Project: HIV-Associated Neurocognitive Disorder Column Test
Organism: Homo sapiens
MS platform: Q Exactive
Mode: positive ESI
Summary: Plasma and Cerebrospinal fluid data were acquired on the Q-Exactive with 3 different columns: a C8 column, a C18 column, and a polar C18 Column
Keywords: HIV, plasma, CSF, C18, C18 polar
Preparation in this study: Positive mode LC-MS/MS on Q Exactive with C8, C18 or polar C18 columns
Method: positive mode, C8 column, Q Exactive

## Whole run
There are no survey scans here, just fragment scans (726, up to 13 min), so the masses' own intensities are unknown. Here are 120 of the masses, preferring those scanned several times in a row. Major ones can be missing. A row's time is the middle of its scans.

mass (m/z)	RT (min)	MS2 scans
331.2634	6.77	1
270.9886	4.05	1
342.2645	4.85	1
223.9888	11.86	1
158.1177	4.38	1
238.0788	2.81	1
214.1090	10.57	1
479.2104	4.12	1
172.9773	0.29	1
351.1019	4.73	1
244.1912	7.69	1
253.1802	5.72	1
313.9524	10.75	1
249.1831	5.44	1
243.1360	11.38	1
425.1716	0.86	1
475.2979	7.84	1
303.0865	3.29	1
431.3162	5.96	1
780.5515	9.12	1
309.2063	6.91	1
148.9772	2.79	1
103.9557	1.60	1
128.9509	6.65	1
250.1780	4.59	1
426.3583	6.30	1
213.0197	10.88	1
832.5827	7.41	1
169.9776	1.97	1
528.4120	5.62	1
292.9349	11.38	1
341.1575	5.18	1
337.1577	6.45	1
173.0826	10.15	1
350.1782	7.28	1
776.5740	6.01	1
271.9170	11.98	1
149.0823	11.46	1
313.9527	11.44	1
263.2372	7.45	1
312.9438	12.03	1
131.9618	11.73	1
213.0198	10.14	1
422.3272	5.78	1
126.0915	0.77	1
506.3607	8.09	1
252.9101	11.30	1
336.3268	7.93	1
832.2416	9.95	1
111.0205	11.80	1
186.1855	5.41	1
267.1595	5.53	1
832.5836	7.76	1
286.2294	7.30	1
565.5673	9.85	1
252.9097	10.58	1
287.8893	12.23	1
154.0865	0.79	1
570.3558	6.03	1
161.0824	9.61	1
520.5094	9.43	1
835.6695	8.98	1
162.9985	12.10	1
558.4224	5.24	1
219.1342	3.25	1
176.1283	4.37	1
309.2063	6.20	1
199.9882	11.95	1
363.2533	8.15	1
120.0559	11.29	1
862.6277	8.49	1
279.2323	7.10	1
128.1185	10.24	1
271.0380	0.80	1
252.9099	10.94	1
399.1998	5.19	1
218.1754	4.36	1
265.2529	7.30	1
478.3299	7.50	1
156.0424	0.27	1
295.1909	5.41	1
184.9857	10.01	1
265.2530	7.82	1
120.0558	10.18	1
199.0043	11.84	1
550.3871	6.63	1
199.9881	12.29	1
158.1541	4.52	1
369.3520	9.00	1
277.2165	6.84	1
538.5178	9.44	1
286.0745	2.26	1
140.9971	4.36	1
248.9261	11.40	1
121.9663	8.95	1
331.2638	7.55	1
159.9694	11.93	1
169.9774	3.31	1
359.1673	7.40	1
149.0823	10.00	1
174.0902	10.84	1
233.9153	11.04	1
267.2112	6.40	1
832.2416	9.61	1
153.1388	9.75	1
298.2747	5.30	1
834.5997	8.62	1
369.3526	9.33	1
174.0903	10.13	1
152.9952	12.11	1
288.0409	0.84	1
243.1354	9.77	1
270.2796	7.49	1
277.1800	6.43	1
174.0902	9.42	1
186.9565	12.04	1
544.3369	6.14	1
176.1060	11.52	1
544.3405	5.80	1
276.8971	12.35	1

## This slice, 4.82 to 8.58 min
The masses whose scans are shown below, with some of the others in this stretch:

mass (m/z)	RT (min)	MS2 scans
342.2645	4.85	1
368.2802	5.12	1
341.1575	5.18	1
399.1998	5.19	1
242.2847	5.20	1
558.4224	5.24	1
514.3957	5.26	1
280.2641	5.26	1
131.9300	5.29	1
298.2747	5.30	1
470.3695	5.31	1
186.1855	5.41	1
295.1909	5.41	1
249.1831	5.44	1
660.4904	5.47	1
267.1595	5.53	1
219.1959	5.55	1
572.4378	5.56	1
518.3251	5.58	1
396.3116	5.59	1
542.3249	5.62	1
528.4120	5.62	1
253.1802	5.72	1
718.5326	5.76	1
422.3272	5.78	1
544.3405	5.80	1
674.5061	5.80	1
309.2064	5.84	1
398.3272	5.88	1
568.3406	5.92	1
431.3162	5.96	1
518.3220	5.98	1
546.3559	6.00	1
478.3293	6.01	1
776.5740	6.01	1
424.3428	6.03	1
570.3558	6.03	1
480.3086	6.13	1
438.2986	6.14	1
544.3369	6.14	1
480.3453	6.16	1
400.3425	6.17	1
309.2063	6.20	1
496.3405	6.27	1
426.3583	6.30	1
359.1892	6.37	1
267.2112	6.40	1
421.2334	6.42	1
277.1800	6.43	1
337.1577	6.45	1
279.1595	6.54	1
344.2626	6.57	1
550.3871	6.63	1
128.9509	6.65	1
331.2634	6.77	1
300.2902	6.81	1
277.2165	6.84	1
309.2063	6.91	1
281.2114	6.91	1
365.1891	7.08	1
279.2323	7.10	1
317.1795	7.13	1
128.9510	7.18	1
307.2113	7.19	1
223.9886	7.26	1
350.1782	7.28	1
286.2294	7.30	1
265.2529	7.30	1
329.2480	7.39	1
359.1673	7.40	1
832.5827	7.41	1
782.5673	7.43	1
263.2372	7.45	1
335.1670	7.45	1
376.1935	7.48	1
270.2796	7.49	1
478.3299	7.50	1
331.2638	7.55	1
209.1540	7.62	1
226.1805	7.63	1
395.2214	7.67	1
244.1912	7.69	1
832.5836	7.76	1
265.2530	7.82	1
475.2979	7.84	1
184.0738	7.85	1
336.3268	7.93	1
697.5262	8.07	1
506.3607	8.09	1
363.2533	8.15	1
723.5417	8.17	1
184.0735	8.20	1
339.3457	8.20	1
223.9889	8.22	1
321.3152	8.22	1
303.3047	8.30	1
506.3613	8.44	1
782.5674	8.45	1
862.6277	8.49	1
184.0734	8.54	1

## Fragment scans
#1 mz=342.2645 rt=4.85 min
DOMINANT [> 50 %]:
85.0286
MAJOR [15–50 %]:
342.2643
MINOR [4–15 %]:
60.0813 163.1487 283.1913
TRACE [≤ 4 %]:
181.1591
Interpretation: Level 3: CAR 12:1 | C19H35NO4 | [M+H]+.
Annotated peaks: 342.2643 = C19H36NO4+ precursor | 283.1913 = C16H27O4+ loss of C3H9N | 163.1487 = C12H19+ loss of C7H17NO4 | 85.0286 = C4H5O2+ | 60.0813 = C3H10N+

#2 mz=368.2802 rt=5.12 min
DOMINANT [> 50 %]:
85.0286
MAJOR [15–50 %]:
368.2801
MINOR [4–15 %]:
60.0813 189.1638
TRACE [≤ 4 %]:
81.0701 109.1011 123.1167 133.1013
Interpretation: The ion is C21H38NO4+.
Annotated peaks: 368.2801 = C21H38NO4+ precursor | 189.1638 = C14H21+ loss of C7H17NO4 | 85.0286 = C4H5O2+ | 60.0813 = C3H10N+

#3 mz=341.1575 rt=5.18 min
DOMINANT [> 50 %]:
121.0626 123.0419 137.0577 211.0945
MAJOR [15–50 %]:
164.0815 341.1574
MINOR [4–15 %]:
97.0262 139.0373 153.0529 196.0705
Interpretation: Best ion formula, uncertain: C15H26NaO7+.
Annotated peaks: 341.1574 = C15H26NaO7+ precursor | 211.0945 = C9H16NaO4+ loss of C6H10O3 | 153.0529 = C6H10NaO3+ loss of C9H16O4 | 139.0373 = C5H8NaO3+ | 137.0577 = C6H10NaO2+ | 123.0419 = C5H8NaO2+ | 121.0626 = C6H10NaO+ | 97.0262 = C3H6NaO2+

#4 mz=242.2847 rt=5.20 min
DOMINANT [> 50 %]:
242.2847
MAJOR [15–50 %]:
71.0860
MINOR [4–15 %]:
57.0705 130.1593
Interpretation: The ion is C16H36N+.
Annotated peaks: 242.2847 = C16H36N+ precursor | 130.1593 = C8H20N+ loss of C8H16 | 71.0860 = C5H11+ loss of C11H25N | 57.0705 = C4H9+ loss of C12H27N

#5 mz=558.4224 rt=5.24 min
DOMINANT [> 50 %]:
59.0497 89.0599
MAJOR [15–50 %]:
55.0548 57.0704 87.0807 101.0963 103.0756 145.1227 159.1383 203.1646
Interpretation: Likely formula C27H56O10 ([M+NH4]+, ion C27H60NO10+). Class: Organooxygen compounds.
Annotated peaks: 203.1646 = C11H23O3+ | 159.1383 = C9H19O2+ | 145.1227 = C8H17O2+ | 103.0756 = C5H11O2+ | 101.0963 = C6H13O+ | 89.0599 = C4H9O2+ | 87.0807 = C5H11O+ | 59.0497 = C3H7O+ | 57.0704 = C4H9+ | 55.0548 = C4H7+

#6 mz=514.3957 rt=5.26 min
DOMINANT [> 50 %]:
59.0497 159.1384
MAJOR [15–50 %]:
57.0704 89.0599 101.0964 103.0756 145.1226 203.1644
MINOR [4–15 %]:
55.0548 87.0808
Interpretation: Best ion formula, uncertain: C25H56NO9+.
Annotated peaks: 203.1644 = C11H23O3+ | 159.1384 = C9H19O2+ | 145.1226 = C8H17O2+ | 103.0756 = C5H11O2+ | 101.0964 = C6H13O+ | 89.0599 = C4H9O2+ | 87.0808 = C5H11O+ | 59.0497 = C3H7O+ | 57.0704 = C4H9+ | 55.0548 = C4H7+

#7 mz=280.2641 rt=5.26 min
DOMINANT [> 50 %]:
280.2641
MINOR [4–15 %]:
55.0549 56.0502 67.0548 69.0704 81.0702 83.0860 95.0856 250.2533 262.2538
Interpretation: The ion is C18H34NO+.
Annotated peaks: 280.2641 = C18H34NO+ precursor | 262.2538 = C18H32N+ loss of H2O | 250.2533 = C17H32N+ loss of CH2O | 95.0856 = C7H11+ loss of C11H23NO | 83.0860 = C6H11+ loss of C12H23NO | 81.0702 = C6H9+ loss of C12H25NO | 69.0704 = C5H9+ | 67.0548 = C5H7+ | 56.0502 = C3H6N+ | 55.0549 = C4H7+

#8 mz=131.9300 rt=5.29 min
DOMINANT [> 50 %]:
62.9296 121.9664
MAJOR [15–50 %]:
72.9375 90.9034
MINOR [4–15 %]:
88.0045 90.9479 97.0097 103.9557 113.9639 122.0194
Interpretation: Reads as inorganic or metal-containing ion.

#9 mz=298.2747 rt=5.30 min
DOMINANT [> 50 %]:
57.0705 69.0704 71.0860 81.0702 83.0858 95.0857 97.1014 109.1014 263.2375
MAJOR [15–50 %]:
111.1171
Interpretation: The ion is C18H36NO2+.
Annotated peaks: 263.2375 = C18H31O+ loss of H2O + NH3 | 111.1171 = C8H15+ loss of C10H21NO2 | 109.1014 = C8H13+ loss of C10H23NO2 | 97.1014 = C7H13+ | 95.0857 = C7H11+ | 83.0858 = C6H11+ | 81.0702 = C6H9+ | 71.0860 = C5H11+ | 69.0704 = C5H9+ | 57.0705 = C4H9+

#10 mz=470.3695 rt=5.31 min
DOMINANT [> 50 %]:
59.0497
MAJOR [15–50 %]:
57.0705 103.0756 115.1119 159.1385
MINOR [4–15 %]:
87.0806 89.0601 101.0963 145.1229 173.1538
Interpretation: Likely formula C23H48O8 ([M+NH4]+, ion C23H52NO8+).
Possible structures for C23H48O8 [M+NH4]+ (probability): CCCCOCCCOCCOCCOCCOCCOCCOCCOCCCC (in silico) (8%) | CCCCCOCCOCCOCCOCCOCCOCCOCCOCCCC (4%) | something else (88%)
Annotated peaks: 173.1538 = C10H21O2+ | 159.1385 = C9H19O2+ | 145.1229 = C8H17O2+ | 115.1119 = C7H15O+ | 103.0756 = C5H11O2+ | 101.0963 = C6H13O+ | 89.0601 = C4H9O2+ | 87.0806 = C5H11O+ | 59.0497 = C3H7O+ | 57.0705 = C4H9+

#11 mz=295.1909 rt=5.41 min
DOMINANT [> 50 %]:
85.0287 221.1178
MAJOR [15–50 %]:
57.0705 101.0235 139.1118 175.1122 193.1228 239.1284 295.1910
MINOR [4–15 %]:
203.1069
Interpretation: Likely formula C17H26O4 ([M+H]+, ion C17H27O4+).
Annotated peaks: 295.1910 = C17H27O4+ precursor | 239.1284 = C13H19O4+ loss of C4H8 | 221.1178 = C13H17O3+ loss of C4H10O | 193.1228 = C12H17O2+ loss of C5H10O2 | 175.1122 = C12H15O+ loss of C5H12O3 | 139.1118 = C9H15O+ loss of C8H12O3 | 101.0235 = C4H5O3+ loss of C13H22O | 85.0287 = C4H5O2+ | 57.0705 = C4H9+

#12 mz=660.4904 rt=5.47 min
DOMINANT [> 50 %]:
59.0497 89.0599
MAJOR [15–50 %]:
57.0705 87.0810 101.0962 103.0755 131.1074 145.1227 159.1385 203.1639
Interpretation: Likely formula C32H66O12 ([M+NH4]+, ion C32H70NO12+).
Annotated peaks: 203.1639 = C11H23O3+ | 159.1385 = C9H19O2+ | 145.1227 = C8H17O2+ | 131.1074 = C7H15O2+ | 103.0755 = C5H11O2+ | 101.0962 = C6H13O+ | 89.0599 = C4H9O2+ | 87.0810 = C5H11O+ | 59.0497 = C3H7O+ | 57.0705 = C4H9+

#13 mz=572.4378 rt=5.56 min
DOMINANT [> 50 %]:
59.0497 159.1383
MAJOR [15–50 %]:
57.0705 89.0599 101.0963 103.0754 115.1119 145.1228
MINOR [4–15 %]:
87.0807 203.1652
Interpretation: Likely formula C28H58O10 ([M+NH4]+, ion C28H62NO10+). Class: Organooxygen compounds.
Annotated peaks: 203.1652 = C11H23O3+ | 159.1383 = C9H19O2+ | 145.1228 = C8H17O2+ | 115.1119 = C7H15O+ | 103.0754 = C5H11O2+ | 101.0963 = C6H13O+ | 89.0599 = C4H9O2+ | 87.0807 = C5H11O+ | 59.0497 = C3H7O+ | 57.0705 = C4H9+

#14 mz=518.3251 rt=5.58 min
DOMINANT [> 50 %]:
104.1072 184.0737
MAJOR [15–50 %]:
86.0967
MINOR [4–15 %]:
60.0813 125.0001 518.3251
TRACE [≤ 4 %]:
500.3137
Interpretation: lysophosphatidylcholine; LPC 18:3; C26H48NO7P; [M+H]+. The chain is known only by its carbons and double bonds.
Annotated peaks: 518.3251 = C26H49NO7P+ precursor | 184.0737 = C5H15NO4P+ | 125.0001 = C2H6O4P+ | 104.1072 = C5H14NO+ | 86.0967 = C5H12N+ | 60.0813 = C3H10N+

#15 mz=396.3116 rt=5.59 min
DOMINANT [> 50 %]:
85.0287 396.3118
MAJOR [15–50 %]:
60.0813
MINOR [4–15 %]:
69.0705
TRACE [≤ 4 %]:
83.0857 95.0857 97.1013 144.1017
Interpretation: The ion is C23H42NO4+.
Annotated peaks: 396.3118 = C23H42NO4+ precursor | 85.0287 = C4H5O2+ | 69.0705 = C5H9+ | 60.0813 = C3H10N+

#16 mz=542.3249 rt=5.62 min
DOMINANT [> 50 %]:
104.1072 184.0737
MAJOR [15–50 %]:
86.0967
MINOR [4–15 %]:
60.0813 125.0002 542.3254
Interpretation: lysophosphatidylcholine; LPC 20:5; C28H48NO7P; [M+H]+. The chain is known only by its carbons and double bonds.
Annotated peaks: 542.3254 = C28H49NO7P+ precursor | 184.0737 = C5H15NO4P+ | 125.0002 = C2H6O4P+ | 104.1072 = C5H14NO+ | 86.0967 = C5H12N+ | 60.0813 = C3H10N+

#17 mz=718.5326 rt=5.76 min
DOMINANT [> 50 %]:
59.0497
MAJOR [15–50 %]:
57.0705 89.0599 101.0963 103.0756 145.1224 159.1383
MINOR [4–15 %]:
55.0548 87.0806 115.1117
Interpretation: Likely formula C35H72O13 ([M+NH4]+, ion C35H76NO13+). Class: Organooxygen compounds.
Annotated peaks: 159.1383 = C9H19O2+ | 145.1224 = C8H17O2+ | 115.1117 = C7H15O+ | 103.0756 = C5H11O2+ | 101.0963 = C6H13O+ | 89.0599 = C4H9O2+ | 87.0806 = C5H11O+ | 59.0497 = C3H7O+ | 57.0705 = C4H9+ | 55.0548 = C4H7+

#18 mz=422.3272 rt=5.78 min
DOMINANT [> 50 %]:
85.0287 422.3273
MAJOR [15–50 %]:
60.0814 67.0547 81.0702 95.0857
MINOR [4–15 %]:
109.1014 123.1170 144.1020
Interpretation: Lipid: CAR 18:3 (C25H43NO4, [M+H]+). Double-bond position and branching are not determined.
Annotated peaks: 422.3273 = C25H44NO4+ precursor | 144.1020 = C7H14NO2+ | 123.1170 = C9H15+ | 109.1014 = C8H13+ | 95.0857 = C7H11+ | 85.0287 = C4H5O2+ | 81.0702 = C6H9+ | 67.0547 = C5H7+ | 60.0814 = C3H10N+

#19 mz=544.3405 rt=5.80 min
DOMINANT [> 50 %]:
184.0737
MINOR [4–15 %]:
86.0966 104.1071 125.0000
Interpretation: [M+H]+ of LPC 20:4, C28H50NO7P (rule-based lipid annotation).
Annotated peaks: 184.0737 = C5H15NO4P+ | 125.0000 = C2H6O4P+ | 104.1071 = C5H14NO+ | 86.0966 = C5H12N+

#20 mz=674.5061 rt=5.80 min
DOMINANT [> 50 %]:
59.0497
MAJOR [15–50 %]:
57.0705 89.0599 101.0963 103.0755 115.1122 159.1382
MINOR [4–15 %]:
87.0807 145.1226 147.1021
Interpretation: Likely formula C33H68O12 ([M+NH4]+, ion C33H72NO12+). Class: Organooxygen compounds.
Annotated peaks: 159.1382 = C9H19O2+ | 147.1021 = C7H15O3+ | 145.1226 = C8H17O2+ | 115.1122 = C7H15O+ | 103.0755 = C5H11O2+ | 101.0963 = C6H13O+ | 89.0599 = C4H9O2+ | 87.0807 = C5H11O+ | 59.0497 = C3H7O+ | 57.0705 = C4H9+

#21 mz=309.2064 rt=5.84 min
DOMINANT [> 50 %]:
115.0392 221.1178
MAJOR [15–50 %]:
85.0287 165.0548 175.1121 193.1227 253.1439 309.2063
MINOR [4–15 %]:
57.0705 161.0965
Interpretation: The ion is C18H29O4+.
Annotated peaks: 309.2063 = C18H29O4+ precursor | 253.1439 = C14H21O4+ loss of C4H8 | 221.1178 = C13H17O3+ loss of C5H12O | 193.1227 = C12H17O2+ loss of C6H12O2 | 175.1121 = C12H15O+ loss of C6H14O3 | 165.0548 = C9H9O3+ loss of C9H20O | 161.0965 = C11H13O+ loss of C7H16O3 | 115.0392 = C5H7O3+ loss of C13H22O | 85.0287 = C4H5O2+ | 57.0705 = C4H9+

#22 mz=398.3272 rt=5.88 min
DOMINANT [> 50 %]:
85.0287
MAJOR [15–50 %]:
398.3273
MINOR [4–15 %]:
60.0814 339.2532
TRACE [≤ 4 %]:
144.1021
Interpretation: The ion is C23H44NO4+.
Annotated peaks: 398.3273 = C23H44NO4+ precursor | 339.2532 = C20H35O4+ loss of C3H9N | 85.0287 = C4H5O2+ | 60.0814 = C3H10N+

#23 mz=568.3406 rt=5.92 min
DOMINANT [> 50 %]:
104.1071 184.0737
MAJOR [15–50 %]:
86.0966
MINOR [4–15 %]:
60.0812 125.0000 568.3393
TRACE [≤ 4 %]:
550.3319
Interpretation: Level 3: LPC 22:6 | C30H50NO7P | [M+H]+.
Annotated peaks: 568.3393 = C30H51NO7P+ precursor | 184.0737 = C5H15NO4P+ | 125.0000 = C2H6O4P+ | 104.1071 = C5H14NO+ | 86.0966 = C5H12N+ | 60.0812 = C3H10N+

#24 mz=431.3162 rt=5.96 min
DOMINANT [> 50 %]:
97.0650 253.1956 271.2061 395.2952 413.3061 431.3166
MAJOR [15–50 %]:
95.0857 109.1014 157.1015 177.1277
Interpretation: Best structure, with high confidence: CC(CCCC(C)C1CCC2C3C(O)CC4=CC(=O)CCC4(C)C3CCC12C)C(=O)O (C27H42O4, [M+H]+).
Possible structures for C27H42O4 [M+H]+ (probability): CC(CCCC(C)C1CCC2C3C(O)CC4=CC(=O)CCC4(C)C3CCC12C)C(=O)O (93%) | something else (7%)
Annotated peaks: 431.3166 = C27H43O4+ precursor | 413.3061 = C27H41O3+ loss of H2O | 395.2952 = C27H39O2+ loss of 2 H2O | 271.2061 = C19H27O+ loss of C8H16O3 | 253.1956 = C19H25+ loss of C8H18O4 | 177.1277 = C12H17O+ | 157.1015 = C12H13+ | 109.1014 = C8H13+ | 97.0650 = C6H9O+ | 95.0857 = C7H11+

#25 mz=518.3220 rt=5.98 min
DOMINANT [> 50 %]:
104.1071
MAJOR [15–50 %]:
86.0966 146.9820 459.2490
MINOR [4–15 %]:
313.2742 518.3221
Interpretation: LPC 16:0, C24H50NO7P, [M+Na]+ (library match).
Annotated peaks: 518.3221 = C24H50NNaO7P+ precursor | 459.2490 = C21H41NaO7P+ loss of C3H9N | 313.2742 = C19H37O3+ | 146.9820 = C2H5NaO4P+ | 104.1071 = C5H14NO+ | 86.0966 = C5H12N+

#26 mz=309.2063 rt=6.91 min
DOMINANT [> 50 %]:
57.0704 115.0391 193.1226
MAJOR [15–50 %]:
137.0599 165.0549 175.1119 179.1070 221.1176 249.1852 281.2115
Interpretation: The ion is C18H29O4+.
Annotated peaks: 281.2115 = C17H29O3+ loss of CO | 249.1852 = C16H25O2+ loss of C2H4O2 | 221.1176 = C13H17O3+ loss of C5H12O | 193.1226 = C12H17O2+ loss of C6H12O2 | 179.1070 = C11H15O2+ loss of C7H14O2 | 175.1119 = C12H15O+ loss of C6H14O3 | 165.0549 = C9H9O3+ loss of C9H20O | 137.0599 = C8H9O2+ loss of C10H20O2 | 115.0391 = C5H7O3+ loss of C13H22O | 57.0704 = C4H9+

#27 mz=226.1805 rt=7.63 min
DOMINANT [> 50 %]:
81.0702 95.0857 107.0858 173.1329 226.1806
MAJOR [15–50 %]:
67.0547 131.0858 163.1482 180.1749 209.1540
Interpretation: The ion is C13H24NO2+.
Annotated peaks: 226.1806 = C13H24NO2+ precursor | 209.1540 = C13H21O2+ loss of NH3 | 180.1749 = C12H22N+ loss of CH2O2 | 173.1329 = C13H17+ loss of 2 H2O + NH3 | 163.1482 = C12H19+ loss of CH5NO2 | 131.0858 = C10H11+ | 107.0858 = C8H11+ loss of C5H13NO2 | 95.0857 = C7H11+ loss of C6H13NO2 | 81.0702 = C6H9+ loss of C7H15NO2 | 67.0547 = C5H7+ loss of C8H17NO2

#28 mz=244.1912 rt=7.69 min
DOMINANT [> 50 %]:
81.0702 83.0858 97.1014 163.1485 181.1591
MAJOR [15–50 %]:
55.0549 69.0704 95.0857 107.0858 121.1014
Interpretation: Level 3: related to the [M+H]+ ion of Brassylic acid, O=C(O)CCCCCCCCCCCC(=O)O, with +HN -O (-0.9840 Da). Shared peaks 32, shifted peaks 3. Ion C13H26NO3+, neutral C13H25NO3. Suggests O replaced by NH (such as acid to amide). The scaffold is a hypothesis.
Annotated peaks: 181.1591 = C12H21O+ loss of CH5NO2 | 163.1485 = C12H19+ | 121.1014 = C9H13+ | 107.0858 = C8H11+ | 97.1014 = C7H13+ loss of C6H13NO3 | 95.0857 = C7H11+ loss of C6H15NO3 | 83.0858 = C6H11+ loss of C7H15NO3 | 81.0702 = C6H9+ loss of C7H17NO3 | 69.0704 = C5H9+ loss of C8H17NO3 | 55.0549 = C4H7+ loss of C9H19NO3

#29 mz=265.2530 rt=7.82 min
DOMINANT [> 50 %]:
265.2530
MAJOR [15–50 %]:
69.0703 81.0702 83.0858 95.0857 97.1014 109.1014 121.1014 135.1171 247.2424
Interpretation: The ion is C18H33O+.
Annotated peaks: 265.2530 = C18H33O+ precursor | 247.2424 = C18H31+ loss of H2O | 135.1171 = C10H15+ loss of C8H18O | 121.1014 = C9H13+ loss of C9H20O | 109.1014 = C8H13+ loss of C10H20O | 97.1014 = C7H13+ loss of C11H20O | 95.0857 = C7H11+ loss of C11H22O | 83.0858 = C6H11+ loss of C12H22O | 81.0702 = C6H9+ loss of C12H24O | 69.0703 = C5H9+ loss of C13H24O

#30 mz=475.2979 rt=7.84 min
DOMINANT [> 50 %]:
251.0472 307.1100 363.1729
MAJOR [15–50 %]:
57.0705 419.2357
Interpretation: Likely formula C28H43O4P ([M+H]+, ion C28H44O4P+).
Possible structures for C28H43O4P [M+H]+ (probability): bis(2,4-ditert-butylphenyl) hydrogen phosphate, CC(C)(C)c1ccc(OP(=O)(O)Oc2ccc(C(C)(C)C)cc2C(C)(C)C)c(C(C)(C)C)c1 (42%) | something else (58%)
Annotated peaks: 419.2357 = C24H36O4P+ loss of C4H8 | 363.1729 = C20H28O4P+ loss of C8H16 | 307.1100 = C16H20O4P+ loss of C12H24 | 251.0472 = C12H12O4P+ | 57.0705 = C4H9+

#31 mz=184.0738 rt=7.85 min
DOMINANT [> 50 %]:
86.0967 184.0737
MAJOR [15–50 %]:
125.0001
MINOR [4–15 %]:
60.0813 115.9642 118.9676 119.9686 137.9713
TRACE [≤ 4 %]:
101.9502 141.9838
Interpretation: The ion is C5H15NO4P+.
Annotated peaks: 184.0737 = C5H15NO4P+ precursor | 125.0001 = C2H6O4P+ loss of C3H9N | 86.0967 = C5H12N+ loss of H3PO4 | 60.0813 = C3H10N+ loss of C2H5O4P

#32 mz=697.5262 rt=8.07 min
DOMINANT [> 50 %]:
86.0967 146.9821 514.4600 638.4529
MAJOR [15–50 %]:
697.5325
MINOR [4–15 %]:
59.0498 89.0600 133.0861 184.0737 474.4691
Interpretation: [M+Na]+ of SM 32:1;O2, C37H75N2O6P.
Annotated peaks: 697.5325 = C37H75N2NaO6P+ precursor | 638.4529 = C34H66NNaO6P+ loss of C3H9N | 514.4600 = C32H61NNaO2+ loss of C5H14NO4P | 474.4691 = C32H60NO+ | 146.9821 = C2H5NaO4P+ | 86.0967 = C5H12N+ | 59.0498 = C3H7O+

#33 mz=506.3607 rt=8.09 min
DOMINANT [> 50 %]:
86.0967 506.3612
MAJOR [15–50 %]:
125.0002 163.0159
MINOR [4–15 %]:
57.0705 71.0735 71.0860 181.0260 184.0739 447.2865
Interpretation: The ion is C26H53NO6P+.
Annotated peaks: 506.3612 = C26H53NO6P+ precursor | 447.2865 = C23H44O6P+ loss of C3H9N | 184.0739 = C5H15NO4P+ | 181.0260 = C5H10O5P+ | 163.0159 = C5H8O4P+ | 125.0002 = C2H6O4P+ | 86.0967 = C5H12N+ | 71.0860 = C5H11+ | 57.0705 = C4H9+

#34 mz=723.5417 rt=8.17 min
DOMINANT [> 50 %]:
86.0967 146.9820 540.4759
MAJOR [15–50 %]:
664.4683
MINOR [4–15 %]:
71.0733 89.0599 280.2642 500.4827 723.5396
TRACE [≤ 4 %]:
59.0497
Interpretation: [M+Na]+ of SM 34:2;O2, C39H77N2O6P.
Annotated peaks: 723.5396 = C39H77N2NaO6P+ precursor | 664.4683 = C36H68NNaO6P+ loss of C3H9N | 540.4759 = C34H63NNaO2+ loss of C5H14NO4P | 500.4827 = C34H62NO+ | 280.2642 = C18H34NO+ | 146.9820 = C2H5NaO4P+ | 86.0967 = C5H12N+

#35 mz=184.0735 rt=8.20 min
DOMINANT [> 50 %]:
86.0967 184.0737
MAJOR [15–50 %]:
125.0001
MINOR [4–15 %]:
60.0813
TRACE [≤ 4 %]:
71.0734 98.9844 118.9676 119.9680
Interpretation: The ion is C5H15NO4P+.
Annotated peaks: 184.0737 = C5H15NO4P+ precursor | 125.0001 = C2H6O4P+ loss of C3H9N | 86.0967 = C5H12N+ loss of H3PO4 | 60.0813 = C3H10N+ loss of C2H5O4P

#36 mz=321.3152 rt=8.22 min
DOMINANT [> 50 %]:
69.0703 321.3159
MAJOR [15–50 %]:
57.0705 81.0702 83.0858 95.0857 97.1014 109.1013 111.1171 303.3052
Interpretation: The ion is C22H41O+.
Annotated peaks: 321.3159 = C22H41O+ precursor | 303.3052 = C22H39+ loss of H2O | 111.1171 = C8H15+ | 109.1013 = C8H13+ | 97.1014 = C7H13+ | 95.0857 = C7H11+ | 83.0858 = C6H11+ | 81.0702 = C6H9+ | 69.0703 = C5H9+ | 57.0705 = C4H9+

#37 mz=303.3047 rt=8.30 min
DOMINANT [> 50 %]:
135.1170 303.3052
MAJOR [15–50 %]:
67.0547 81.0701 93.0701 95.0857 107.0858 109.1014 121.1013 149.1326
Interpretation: The ion is C22H39+.
Possible structures for C22H40O [M+H-H2O]+ (probability): 2-ethyl-3-[(2Z,5Z)-octadeca-2,5-dienyl]oxirane, CCCCCCCCCCCCC=CCC=CCC1OC1CC (5%) | CCC=CCC=CCC=CC(O)CCCCCCCCCCC (in silico) (3%) | 2-dodecyl-3-[(2Z,5Z)-octa-2,5-dienyl]oxirane, CCC=CCC=CCC1OC1CCCCCCCCCCCC (3%) | something else (89%)
Annotated peaks: 303.3052 = C22H39+ precursor | 149.1326 = C11H17+ loss of C11H22 | 135.1170 = C10H15+ loss of C12H24 | 121.1013 = C9H13+ loss of C13H26 | 109.1014 = C8H13+ loss of C14H26 | 107.0858 = C8H11+ loss of C14H28 | 95.0857 = C7H11+ | 93.0701 = C7H9+ | 81.0701 = C6H9+ | 67.0547 = C5H7+

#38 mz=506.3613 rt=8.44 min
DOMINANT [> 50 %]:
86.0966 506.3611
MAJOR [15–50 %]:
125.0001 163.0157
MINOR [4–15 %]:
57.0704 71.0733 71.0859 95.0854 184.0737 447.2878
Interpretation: The ion is C26H53NO6P+. Class: Glycerophospholipids.
Annotated peaks: 506.3611 = C26H53NO6P+ precursor | 447.2878 = C23H44O6P+ loss of C3H9N | 184.0737 = C5H15NO4P+ | 163.0157 = C5H8O4P+ | 125.0001 = C2H6O4P+ | 95.0854 = C7H11+ | 86.0966 = C5H12N+ | 71.0859 = C5H11+ | 57.0704 = C4H9+

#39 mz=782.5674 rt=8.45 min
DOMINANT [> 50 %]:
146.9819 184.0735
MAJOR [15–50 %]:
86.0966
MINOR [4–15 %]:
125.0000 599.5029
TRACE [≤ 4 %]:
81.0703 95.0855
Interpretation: The ion is C42H82NNaO8P+.
Annotated peaks: 146.9819 = C2H5NaO4P+ | 86.0966 = C5H12N+

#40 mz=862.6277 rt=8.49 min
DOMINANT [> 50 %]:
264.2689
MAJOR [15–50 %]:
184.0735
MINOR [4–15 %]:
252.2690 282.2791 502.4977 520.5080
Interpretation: Likely formula C46H87NO13 ([M+H]+, ion C46H88NO13+). Class: Sphingolipids.
Annotated peaks: 502.4977 = C34H64NO+ | 282.2791 = C18H36NO+ | 264.2689 = C18H34N+ | 252.2690 = C17H34N+

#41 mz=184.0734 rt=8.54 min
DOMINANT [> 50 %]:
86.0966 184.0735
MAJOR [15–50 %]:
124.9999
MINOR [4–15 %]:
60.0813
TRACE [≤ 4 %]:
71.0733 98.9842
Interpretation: The ion is C5H15NO4P+.
Annotated peaks: 184.0735 = C5H15NO4P+ precursor | 124.9999 = C2H6O4P+ loss of C3H9N | 98.9842 = H4O4P+ loss of C5H11N | 86.0966 = C5H12N+ loss of H3PO4 | 60.0813 = C3H10N+ loss of C2H5O4P

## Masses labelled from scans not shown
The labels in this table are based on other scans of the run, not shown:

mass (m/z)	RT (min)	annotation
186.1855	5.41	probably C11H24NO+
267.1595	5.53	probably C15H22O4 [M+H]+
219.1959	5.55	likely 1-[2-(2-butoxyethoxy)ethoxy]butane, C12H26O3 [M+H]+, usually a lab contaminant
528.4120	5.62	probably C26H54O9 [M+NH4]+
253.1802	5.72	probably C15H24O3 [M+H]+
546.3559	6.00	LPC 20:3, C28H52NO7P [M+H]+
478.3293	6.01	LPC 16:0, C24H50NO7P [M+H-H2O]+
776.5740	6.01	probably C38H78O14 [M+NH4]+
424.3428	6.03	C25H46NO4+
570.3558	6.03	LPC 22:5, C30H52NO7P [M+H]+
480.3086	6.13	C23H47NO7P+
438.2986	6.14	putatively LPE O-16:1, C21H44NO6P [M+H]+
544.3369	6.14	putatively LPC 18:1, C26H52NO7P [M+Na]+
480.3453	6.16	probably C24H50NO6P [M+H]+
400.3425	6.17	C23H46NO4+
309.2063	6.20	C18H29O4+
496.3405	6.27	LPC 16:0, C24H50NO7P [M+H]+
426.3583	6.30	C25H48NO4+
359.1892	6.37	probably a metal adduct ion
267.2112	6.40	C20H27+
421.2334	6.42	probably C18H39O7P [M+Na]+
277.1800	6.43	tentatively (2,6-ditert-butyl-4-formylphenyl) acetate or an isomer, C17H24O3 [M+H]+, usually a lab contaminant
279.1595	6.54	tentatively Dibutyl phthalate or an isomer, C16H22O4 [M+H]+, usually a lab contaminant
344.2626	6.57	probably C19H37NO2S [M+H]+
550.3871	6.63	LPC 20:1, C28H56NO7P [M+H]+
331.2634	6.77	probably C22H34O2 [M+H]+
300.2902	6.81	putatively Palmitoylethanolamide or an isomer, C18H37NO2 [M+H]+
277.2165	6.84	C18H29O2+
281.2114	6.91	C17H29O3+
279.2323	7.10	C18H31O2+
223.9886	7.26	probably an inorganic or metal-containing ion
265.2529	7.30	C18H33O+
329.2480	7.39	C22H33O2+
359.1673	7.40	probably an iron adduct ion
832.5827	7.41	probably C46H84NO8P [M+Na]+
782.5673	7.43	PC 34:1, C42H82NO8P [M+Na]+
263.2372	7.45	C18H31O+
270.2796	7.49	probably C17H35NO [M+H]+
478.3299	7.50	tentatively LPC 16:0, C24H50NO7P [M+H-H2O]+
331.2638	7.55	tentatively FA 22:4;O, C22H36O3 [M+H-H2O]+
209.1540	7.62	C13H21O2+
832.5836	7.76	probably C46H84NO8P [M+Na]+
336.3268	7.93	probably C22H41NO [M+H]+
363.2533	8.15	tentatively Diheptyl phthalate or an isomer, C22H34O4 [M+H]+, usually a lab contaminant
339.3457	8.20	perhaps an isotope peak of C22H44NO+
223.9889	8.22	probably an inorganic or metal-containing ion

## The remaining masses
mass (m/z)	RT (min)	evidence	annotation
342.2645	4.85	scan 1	CAR 12:1, C19H35NO4 [M+H]+
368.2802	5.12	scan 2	C21H38NO4+
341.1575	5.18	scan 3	tentatively C15H26NaO7+
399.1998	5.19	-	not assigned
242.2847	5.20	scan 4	C16H36N+
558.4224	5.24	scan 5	probably C27H56O10 [M+NH4]+
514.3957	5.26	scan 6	tentatively C25H56NO9+
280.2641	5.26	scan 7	C18H34NO+
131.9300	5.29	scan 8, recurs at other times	probably an inorganic or metal-containing ion (perhaps background, or a peak's tail)
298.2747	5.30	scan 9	C18H36NO2+
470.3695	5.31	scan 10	probably C23H48O8 [M+NH4]+
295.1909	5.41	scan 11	probably C17H26O4 [M+H]+
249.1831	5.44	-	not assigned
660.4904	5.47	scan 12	probably C32H66O12 [M+NH4]+
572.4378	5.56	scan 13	probably C28H58O10 [M+NH4]+
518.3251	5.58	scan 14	LPC 18:3, C26H48NO7P [M+H]+
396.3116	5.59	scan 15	C23H42NO4+
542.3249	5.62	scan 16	LPC 20:5, C28H48NO7P [M+H]+
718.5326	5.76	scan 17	probably C35H72O13 [M+NH4]+
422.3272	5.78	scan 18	CAR 18:3, C25H43NO4 [M+H]+
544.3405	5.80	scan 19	LPC 20:4, C28H50NO7P [M+H]+
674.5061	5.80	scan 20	probably C33H68O12 [M+NH4]+
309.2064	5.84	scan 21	C18H29O4+
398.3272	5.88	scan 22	C23H44NO4+
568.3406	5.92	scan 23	LPC 22:6, C30H50NO7P [M+H]+
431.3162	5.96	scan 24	CC(CCCC(C)C1CCC2C3C(O)CC4=CC(=O)CCC4(C)C3CCC12C)C(=O)O, C27H42O4 [M+H]+
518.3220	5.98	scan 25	putatively LPC 16:0, C24H50NO7P [M+Na]+
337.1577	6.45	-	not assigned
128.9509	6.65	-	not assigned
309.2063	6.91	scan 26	C18H29O4+
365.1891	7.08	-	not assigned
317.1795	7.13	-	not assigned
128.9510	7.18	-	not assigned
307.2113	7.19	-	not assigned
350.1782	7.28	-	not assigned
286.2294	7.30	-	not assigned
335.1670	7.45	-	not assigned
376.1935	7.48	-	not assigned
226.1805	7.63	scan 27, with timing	probably [M+H-H2O]+ of the molecule that gives 244.1912 (C13H25NO3)
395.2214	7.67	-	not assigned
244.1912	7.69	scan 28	probably C13H25NO3 [M+H]+
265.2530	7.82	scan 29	C18H33O+
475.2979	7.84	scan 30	probably C28H43O4P [M+H]+
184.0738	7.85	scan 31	C5H15NO4P+
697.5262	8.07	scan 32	SM 32:1;O2, C37H75N2O6P [M+Na]+
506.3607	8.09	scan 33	C26H53NO6P+
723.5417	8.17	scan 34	SM 34:2;O2, C39H77N2O6P [M+Na]+
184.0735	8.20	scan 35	C5H15NO4P+
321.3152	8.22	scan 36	C22H41O+
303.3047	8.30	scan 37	C22H39+
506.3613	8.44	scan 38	C26H53NO6P+
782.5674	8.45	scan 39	C42H82NNaO8P+
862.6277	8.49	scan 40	probably C46H87NO13 [M+H]+
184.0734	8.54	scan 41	C5H15NO4P+

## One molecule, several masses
- At 7.69 min, 2 masses probably come from one molecule, C13H25NO3: 244.1912 [M+H]+ and 226.1805 [M+H-H2O]+.